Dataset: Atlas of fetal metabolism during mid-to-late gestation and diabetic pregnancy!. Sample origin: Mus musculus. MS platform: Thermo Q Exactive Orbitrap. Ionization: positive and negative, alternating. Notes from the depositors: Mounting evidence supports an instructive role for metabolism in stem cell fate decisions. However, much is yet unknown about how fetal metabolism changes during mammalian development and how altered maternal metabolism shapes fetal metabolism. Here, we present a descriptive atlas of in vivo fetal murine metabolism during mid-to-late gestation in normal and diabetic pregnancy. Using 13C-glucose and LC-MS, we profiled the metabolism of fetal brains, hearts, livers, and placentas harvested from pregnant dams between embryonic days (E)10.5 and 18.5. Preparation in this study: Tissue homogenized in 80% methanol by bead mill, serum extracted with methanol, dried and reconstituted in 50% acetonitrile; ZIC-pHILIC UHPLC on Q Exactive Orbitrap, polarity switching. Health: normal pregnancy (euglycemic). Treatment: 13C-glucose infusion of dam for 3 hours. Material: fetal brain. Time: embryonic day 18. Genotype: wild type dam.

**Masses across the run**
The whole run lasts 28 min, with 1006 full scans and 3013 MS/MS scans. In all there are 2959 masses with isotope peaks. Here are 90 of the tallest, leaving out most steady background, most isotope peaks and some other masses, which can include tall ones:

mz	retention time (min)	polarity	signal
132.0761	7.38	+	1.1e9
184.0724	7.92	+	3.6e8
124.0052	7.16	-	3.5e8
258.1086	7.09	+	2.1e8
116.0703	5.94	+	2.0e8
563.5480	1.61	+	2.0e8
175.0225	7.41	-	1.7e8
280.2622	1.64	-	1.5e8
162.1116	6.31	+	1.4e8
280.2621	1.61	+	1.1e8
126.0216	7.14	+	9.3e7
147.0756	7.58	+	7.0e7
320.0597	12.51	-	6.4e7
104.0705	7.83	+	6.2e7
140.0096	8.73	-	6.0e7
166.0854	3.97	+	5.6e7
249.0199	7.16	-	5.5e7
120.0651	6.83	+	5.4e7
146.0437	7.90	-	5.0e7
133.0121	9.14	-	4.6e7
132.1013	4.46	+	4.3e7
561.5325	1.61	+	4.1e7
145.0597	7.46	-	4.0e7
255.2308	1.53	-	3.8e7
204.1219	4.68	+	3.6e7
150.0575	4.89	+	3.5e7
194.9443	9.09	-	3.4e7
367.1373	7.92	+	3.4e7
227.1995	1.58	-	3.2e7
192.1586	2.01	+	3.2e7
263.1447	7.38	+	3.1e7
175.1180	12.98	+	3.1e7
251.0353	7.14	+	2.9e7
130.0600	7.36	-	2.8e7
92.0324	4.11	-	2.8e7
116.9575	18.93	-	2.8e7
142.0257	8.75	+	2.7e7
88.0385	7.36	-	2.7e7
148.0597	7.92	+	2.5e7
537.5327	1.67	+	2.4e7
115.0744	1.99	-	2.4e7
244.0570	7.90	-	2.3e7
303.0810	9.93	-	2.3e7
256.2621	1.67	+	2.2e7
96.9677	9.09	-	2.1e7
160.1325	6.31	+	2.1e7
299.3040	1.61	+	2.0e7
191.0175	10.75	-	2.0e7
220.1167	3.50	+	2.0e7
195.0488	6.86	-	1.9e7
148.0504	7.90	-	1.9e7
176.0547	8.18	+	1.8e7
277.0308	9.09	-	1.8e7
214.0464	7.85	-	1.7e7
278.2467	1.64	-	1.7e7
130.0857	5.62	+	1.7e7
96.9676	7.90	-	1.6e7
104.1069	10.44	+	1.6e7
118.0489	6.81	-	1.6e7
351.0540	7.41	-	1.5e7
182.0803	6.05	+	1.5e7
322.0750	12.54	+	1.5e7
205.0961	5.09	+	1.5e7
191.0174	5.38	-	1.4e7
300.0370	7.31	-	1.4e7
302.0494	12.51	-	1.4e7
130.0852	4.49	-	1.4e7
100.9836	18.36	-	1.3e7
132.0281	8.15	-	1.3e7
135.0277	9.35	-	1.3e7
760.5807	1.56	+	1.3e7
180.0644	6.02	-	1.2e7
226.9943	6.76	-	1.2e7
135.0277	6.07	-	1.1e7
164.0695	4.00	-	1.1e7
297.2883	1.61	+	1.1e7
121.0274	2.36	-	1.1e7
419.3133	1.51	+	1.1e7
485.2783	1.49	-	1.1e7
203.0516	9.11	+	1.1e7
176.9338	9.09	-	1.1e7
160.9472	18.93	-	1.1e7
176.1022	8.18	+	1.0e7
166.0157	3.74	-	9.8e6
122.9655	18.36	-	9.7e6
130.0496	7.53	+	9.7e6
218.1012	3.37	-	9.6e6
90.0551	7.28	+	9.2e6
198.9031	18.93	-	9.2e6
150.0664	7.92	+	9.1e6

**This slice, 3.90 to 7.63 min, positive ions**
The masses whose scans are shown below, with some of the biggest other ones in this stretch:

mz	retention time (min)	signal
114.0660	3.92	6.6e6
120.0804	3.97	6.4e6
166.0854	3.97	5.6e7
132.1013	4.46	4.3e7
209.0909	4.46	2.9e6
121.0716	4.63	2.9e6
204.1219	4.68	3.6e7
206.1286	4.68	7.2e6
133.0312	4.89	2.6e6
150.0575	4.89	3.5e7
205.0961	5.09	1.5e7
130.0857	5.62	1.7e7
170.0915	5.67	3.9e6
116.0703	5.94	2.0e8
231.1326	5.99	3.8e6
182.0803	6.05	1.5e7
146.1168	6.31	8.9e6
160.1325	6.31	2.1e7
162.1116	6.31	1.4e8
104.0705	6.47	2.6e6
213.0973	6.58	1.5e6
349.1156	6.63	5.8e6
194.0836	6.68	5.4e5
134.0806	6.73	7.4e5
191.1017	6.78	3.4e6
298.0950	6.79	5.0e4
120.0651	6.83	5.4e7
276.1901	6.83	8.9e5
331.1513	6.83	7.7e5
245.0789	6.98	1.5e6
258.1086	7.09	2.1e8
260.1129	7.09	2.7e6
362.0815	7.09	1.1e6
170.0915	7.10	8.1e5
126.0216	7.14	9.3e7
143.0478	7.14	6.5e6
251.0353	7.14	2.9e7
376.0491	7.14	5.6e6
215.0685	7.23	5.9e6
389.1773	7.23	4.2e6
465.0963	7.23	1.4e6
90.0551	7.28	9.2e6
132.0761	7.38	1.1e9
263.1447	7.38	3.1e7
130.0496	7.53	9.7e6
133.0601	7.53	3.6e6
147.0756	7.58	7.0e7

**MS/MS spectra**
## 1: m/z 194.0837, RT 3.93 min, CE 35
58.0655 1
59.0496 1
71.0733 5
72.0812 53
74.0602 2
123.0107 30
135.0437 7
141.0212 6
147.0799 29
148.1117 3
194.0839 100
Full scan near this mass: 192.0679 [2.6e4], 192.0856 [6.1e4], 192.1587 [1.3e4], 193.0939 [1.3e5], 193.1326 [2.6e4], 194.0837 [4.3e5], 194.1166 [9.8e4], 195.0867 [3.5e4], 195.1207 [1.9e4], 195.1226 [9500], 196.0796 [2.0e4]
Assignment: Tentative composition C7H16NO3S+. Estimated probability 0.77.
Peak assignments:
- 72.0812 C4H10N+
- 123.0107 C3H7O3S+ loss of C4H9N
- 194.0839 C7H16NO3S+ (precursor)

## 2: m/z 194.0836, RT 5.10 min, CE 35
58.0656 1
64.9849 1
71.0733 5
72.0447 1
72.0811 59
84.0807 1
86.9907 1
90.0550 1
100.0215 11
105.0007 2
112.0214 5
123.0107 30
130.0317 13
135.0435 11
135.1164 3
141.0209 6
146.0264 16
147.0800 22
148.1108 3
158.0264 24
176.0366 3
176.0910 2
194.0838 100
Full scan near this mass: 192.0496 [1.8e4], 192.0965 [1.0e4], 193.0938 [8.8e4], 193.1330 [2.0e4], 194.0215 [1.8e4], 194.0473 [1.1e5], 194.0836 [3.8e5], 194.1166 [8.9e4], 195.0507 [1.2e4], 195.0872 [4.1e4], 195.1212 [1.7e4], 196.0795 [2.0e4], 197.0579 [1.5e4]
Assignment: Tentatively 3-[2-hydroxypropyl(methyl)amino]propane-1-sulfonic acid, CC(O)CN(C)CCCS(=O)(=O)O (C7H17NO4S, [M+H-H2O]+). Estimated probability 0.53. Likely class: Organic sulfonic acids and derivatives.
Chance of each structure for C7H17NO4S [M+H-H2O]+:
- 3-[2-hydroxypropyl(methyl)amino]propane-1-sulfonic acid, CC(O)CN(C)CCCS(=O)(=O)O 0.53
- not listed 0.47
Peak assignments:
- 72.0811 C4H10N+
- 100.0215 C4H6NS+
- 112.0214 C5H6NS+
- 123.0107 C3H7O3S+ loss of C4H9N
- 130.0317 C5H8NOS+
- 146.0264 C5H8NO2S+
- 194.0838 C7H16NO3S+ (precursor)

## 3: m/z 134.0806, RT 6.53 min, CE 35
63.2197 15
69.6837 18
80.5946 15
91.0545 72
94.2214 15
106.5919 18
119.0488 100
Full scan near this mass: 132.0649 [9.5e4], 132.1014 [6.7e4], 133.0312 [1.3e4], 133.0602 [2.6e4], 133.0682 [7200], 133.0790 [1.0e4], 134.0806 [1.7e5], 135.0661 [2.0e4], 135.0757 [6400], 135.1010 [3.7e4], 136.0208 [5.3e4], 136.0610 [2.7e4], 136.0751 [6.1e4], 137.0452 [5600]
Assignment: Composition C5H12NO3+; not identified further. This scan alone may not settle the call. Some main peaks are unassigned, so the spectrum may be mixed.

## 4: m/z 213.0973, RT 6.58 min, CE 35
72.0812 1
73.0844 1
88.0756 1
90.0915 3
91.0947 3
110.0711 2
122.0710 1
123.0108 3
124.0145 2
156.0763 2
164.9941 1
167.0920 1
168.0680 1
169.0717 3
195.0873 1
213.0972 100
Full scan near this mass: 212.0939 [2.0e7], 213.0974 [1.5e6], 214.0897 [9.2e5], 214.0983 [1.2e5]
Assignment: Composition C7H18NO4S+; not identified further. What was isolated is the M+1 isotope of that ion.

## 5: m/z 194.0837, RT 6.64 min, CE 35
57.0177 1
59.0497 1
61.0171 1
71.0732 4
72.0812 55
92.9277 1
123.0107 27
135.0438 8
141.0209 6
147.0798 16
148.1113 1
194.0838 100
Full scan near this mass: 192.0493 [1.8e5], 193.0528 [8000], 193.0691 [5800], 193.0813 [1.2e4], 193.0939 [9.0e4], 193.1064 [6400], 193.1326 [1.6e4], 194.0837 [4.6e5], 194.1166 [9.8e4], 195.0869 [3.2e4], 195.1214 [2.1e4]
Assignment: Tentative composition C7H16NO3S+. Estimated probability 0.77.
Peak assignments:
- 72.0812 C4H10N+
- 123.0107 C3H7O3S+ loss of C4H9N
- 194.0838 C7H16NO3S+ (precursor)

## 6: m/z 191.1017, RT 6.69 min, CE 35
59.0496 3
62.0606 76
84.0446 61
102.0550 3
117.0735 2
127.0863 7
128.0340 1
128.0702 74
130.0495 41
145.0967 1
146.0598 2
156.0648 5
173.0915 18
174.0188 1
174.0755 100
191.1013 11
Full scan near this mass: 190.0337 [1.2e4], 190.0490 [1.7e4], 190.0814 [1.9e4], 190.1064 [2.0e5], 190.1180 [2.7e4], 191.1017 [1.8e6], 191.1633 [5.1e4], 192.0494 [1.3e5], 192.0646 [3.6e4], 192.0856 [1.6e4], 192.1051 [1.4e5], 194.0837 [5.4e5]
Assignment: Tentatively n5-(2-hydroxyethyl)-l-glutamine, NC(CCC(=O)NCCO)C(=O)O (C7H14N2O4, [M+H]+). Estimated probability 0.65. Likely class: Carboxylic acids and derivatives.
Chance of each structure for C7H14N2O4 [M+H]+:
- n5-(2-hydroxyethyl)-l-glutamine, NC(CCC(=O)NCCO)C(=O)O 0.65
- 2-amino-5-(2-aminoethoxy)-5-oxopentanoic acid, NCCOC(=O)CCC(N)C(=O)O 0.12
- not listed 0.23
Peak assignments:
- 62.0606 C2H8NO+
- 84.0446 C4H6NO+
- 127.0863 C6H11N2O+ loss of CH2O2 + H2O
- 128.0702 C6H10NO2+ loss of CH5NO2
- 130.0495 C5H8NO3+ loss of C2H7NO
- 156.0648 C7H10NO3+ loss of H2O + NH3
- 173.0915 C7H13N2O3+ loss of H2O
- 174.0755 C7H12NO4+ loss of NH3
- 191.1013 C7H15N2O4+ (precursor)

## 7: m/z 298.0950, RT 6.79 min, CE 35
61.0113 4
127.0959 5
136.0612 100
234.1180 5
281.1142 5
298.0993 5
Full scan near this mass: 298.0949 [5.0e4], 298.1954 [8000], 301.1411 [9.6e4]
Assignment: Tentative composition C11H16N5O3S+. Estimated probability 0.86.
Peak assignments:
- 61.0113 C2H5S+
- 136.0612 C5H6N5+
- 298.0993 C11H16N5O3S+ (precursor)

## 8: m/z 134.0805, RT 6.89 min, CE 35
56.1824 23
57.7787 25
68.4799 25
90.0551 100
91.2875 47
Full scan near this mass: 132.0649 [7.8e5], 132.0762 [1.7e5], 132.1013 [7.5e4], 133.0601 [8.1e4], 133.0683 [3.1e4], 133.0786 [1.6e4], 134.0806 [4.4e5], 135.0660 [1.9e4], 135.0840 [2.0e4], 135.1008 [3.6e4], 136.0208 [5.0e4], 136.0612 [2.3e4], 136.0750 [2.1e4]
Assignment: Composition C5H12NO3+; not identified further. This scan alone may not settle the call. Some main peaks are unassigned, so the spectrum may be mixed.

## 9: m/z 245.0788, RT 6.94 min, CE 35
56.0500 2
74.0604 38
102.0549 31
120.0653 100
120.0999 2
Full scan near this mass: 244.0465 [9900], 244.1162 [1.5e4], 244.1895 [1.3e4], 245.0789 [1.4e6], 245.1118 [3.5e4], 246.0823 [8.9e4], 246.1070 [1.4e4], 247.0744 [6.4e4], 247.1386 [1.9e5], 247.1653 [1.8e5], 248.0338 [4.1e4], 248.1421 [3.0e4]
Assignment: Low-mass fragments fit 120.0653 C4H10NO3+, 102.0549 C4H8NO2+, 74.0604 C3H8NO+. Formula: undetermined. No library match.

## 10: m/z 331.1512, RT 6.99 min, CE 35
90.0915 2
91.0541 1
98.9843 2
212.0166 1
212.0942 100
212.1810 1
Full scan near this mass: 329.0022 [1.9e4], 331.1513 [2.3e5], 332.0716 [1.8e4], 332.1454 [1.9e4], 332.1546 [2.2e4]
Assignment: Formula candidates: C13H24N4O4P+, score 0.30. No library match.

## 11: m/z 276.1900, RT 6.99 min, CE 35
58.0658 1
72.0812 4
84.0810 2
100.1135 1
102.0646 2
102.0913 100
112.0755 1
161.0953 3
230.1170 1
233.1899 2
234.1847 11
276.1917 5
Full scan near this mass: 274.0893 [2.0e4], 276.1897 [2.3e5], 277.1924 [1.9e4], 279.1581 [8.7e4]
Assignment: Ion C12H26N3O4+, likely [M+H]+ of C12H25N3O4; structure open. Estimated probability 0.72. Likely class: Carboxylic acids and derivatives.
Peak assignments:
- 72.0812 C4H10N+
- 102.0913 C5H12NO+
- 276.1917 C12H26N3O4+ (precursor)

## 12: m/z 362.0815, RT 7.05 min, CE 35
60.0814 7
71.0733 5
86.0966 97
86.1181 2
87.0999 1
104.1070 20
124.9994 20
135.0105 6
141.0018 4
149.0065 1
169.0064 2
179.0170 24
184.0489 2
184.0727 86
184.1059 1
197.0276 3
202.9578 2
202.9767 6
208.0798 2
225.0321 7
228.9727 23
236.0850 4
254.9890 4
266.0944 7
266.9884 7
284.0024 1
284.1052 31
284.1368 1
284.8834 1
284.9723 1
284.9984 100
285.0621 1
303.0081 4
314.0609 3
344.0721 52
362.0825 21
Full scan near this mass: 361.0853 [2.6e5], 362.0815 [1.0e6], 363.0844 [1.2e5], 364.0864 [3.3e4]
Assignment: Neutral losses: H2O to 344.0721. Low-mass fragments fit 104.1070 C5H14NO+, 86.0966 C5H12N+, 60.0814 C3H10N+. Formula: undetermined. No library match.

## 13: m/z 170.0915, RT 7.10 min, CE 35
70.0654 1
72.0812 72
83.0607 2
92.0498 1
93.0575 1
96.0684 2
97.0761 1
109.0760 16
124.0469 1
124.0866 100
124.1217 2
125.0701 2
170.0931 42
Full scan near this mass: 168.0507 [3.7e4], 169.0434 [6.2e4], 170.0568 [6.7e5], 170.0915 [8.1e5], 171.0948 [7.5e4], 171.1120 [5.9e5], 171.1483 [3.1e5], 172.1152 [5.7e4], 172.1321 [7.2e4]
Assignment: [M+H]+ of C7H11N3O2, probably 1-Methyl-L-histidine, Cn1cnc(CC(N)C(=O)O)c1. Estimated probability 0.76. Likely class: Carboxylic acids and derivatives.
Chance of each structure for C7H11N3O2 [M+H]+:
- 1-Methyl-L-histidine, Cn1cnc(CC(N)C(=O)O)c1 0.76
- 3-methylhistidine, Cn1cncc1CC(N)C(=O)O 0.04
- not listed 0.20
Peak assignments:
- 72.0812 C4H10N+ loss of C3H2N2O2
- 109.0760 C6H9N2+ loss of CH3NO2
- 124.0866 C6H10N3+ loss of CH2O2
- 170.0931 C7H12N3O2+ (precursor)

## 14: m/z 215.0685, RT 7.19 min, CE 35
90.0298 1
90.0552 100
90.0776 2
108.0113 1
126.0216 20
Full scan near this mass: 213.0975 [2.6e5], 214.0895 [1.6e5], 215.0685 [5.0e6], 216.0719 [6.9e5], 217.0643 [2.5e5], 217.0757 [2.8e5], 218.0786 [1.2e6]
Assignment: Low-mass fragments fit 90.0552 C3H8NO2+. Formula candidates: C5H15N2O5S+, score 0.25. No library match.

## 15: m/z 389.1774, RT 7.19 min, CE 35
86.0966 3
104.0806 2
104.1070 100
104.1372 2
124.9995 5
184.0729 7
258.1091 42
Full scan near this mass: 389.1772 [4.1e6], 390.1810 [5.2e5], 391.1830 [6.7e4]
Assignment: Low-mass fragments fit 104.1070 C5H14NO+. Formula candidates: C17H26N4NaO5+, score 0.12. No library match.

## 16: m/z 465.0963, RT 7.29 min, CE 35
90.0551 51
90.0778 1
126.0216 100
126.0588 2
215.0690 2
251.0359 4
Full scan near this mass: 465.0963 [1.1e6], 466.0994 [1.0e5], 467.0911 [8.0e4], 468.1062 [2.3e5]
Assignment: Low-mass fragments fit 90.0551 C3H8NO2+. Formula candidates: C19H22N4O6PS+, score 0.48; C13H23N4NaO11P+, score 0.46. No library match.

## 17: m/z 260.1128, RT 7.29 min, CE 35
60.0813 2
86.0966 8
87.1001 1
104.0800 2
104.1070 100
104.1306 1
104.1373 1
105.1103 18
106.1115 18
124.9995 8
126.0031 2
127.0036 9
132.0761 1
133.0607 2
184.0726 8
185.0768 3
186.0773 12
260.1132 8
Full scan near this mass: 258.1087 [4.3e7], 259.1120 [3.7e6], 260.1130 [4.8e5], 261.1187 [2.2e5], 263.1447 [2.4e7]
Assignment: Low-mass fragments fit 104.1070 C5H14NO+, 86.0966 C5H12N+. Formula: undetermined. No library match.

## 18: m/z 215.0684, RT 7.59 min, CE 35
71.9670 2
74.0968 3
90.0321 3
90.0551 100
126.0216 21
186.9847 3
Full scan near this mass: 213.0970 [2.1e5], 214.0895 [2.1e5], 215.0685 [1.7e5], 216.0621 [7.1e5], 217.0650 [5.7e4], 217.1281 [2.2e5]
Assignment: Formula candidates: C5H15N2O5S+, score 0.67. The first would be C5H14N2O5S as [M+H]+. If C5H15N2O5S+: fragments: 126.0216 C2H8NO3S+, 90.0551 C3H8NO2+. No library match.

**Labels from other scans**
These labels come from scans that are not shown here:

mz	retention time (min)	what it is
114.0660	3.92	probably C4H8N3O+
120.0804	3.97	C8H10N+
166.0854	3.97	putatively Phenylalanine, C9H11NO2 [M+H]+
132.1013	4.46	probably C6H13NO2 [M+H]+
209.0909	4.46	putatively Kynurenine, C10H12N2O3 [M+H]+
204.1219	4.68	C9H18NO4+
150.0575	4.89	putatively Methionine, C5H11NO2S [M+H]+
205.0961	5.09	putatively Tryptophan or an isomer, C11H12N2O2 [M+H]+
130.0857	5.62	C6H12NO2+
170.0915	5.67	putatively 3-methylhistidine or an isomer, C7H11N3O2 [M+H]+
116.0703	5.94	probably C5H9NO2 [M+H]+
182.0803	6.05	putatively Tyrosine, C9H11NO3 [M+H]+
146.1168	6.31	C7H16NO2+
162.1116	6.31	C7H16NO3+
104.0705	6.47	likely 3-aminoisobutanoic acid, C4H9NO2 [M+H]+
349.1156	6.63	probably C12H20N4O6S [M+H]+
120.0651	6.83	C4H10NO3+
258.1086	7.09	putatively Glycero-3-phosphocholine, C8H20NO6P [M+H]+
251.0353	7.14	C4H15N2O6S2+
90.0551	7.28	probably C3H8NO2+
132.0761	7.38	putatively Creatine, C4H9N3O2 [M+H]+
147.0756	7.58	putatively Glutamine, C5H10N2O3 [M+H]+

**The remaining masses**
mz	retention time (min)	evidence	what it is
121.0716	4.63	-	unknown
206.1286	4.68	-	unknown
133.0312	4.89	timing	probably [M+H-NH3]+ of the molecule that gives 150.0575 (putatively Methionine)
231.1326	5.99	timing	probably [2M+H]+ of the molecule that gives 116.0703 (C5H9NO2)
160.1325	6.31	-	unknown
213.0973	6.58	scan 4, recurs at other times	perhaps an isotope peak of C7H18NO4S+ (perhaps background, or a peak's tail)
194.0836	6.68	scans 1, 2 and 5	tentatively 3-[2-hydroxypropyl(methyl)amino]propane-1-sulfonic acid, C7H17NO4S [M+H-H2O]+, usually a lab contaminant
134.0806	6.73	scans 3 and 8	probably C5H12NO3+ (the spectrum may be mixed)
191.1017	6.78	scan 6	tentatively n5-(2-hydroxyethyl)-l-glutamine, C7H14N2O4 [M+H]+
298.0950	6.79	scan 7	tentatively C11H16N5O3S+
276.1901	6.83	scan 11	probably C12H25N3O4 [M+H]+
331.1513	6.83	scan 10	unknown
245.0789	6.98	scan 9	unknown
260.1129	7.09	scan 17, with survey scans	probably an isotope peak of 258.1086
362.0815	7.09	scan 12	unknown
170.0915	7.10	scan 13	likely 1-Methyl-L-histidine, C7H11N3O2 [M+H]+
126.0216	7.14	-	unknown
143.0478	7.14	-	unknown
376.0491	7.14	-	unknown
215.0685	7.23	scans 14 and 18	unknown
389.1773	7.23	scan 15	unknown
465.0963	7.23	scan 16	unknown
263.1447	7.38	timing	probably [2M+H]+ of the molecule that gives 132.0761 (putatively Creatine)
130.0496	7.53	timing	probably [M+H-NH3]+ of the molecule that gives 147.0756 (putatively Glutamine)
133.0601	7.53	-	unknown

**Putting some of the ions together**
- At 4.89 min, 2 masses probably come from one molecule, putatively Methionine (C5H11NO2S): 150.0575 [M+H]+ and 133.0312 [M+H-NH3]+.
- At 5.94 min, 2 masses probably come from one molecule, C5H9NO2: 116.0703 [M+H]+ and 231.1326 [2M+H]+.
- At 7.38 min, 2 masses probably come from one molecule, putatively Creatine (C4H9N3O2): 132.0761 [M+H]+ and 263.1447 [2M+H]+.
- At 7.58 min, 2 masses probably come from one molecule, putatively Glutamine (C5H10N2O3): 147.0756 [M+H]+ and 130.0496 [M+H-NH3]+.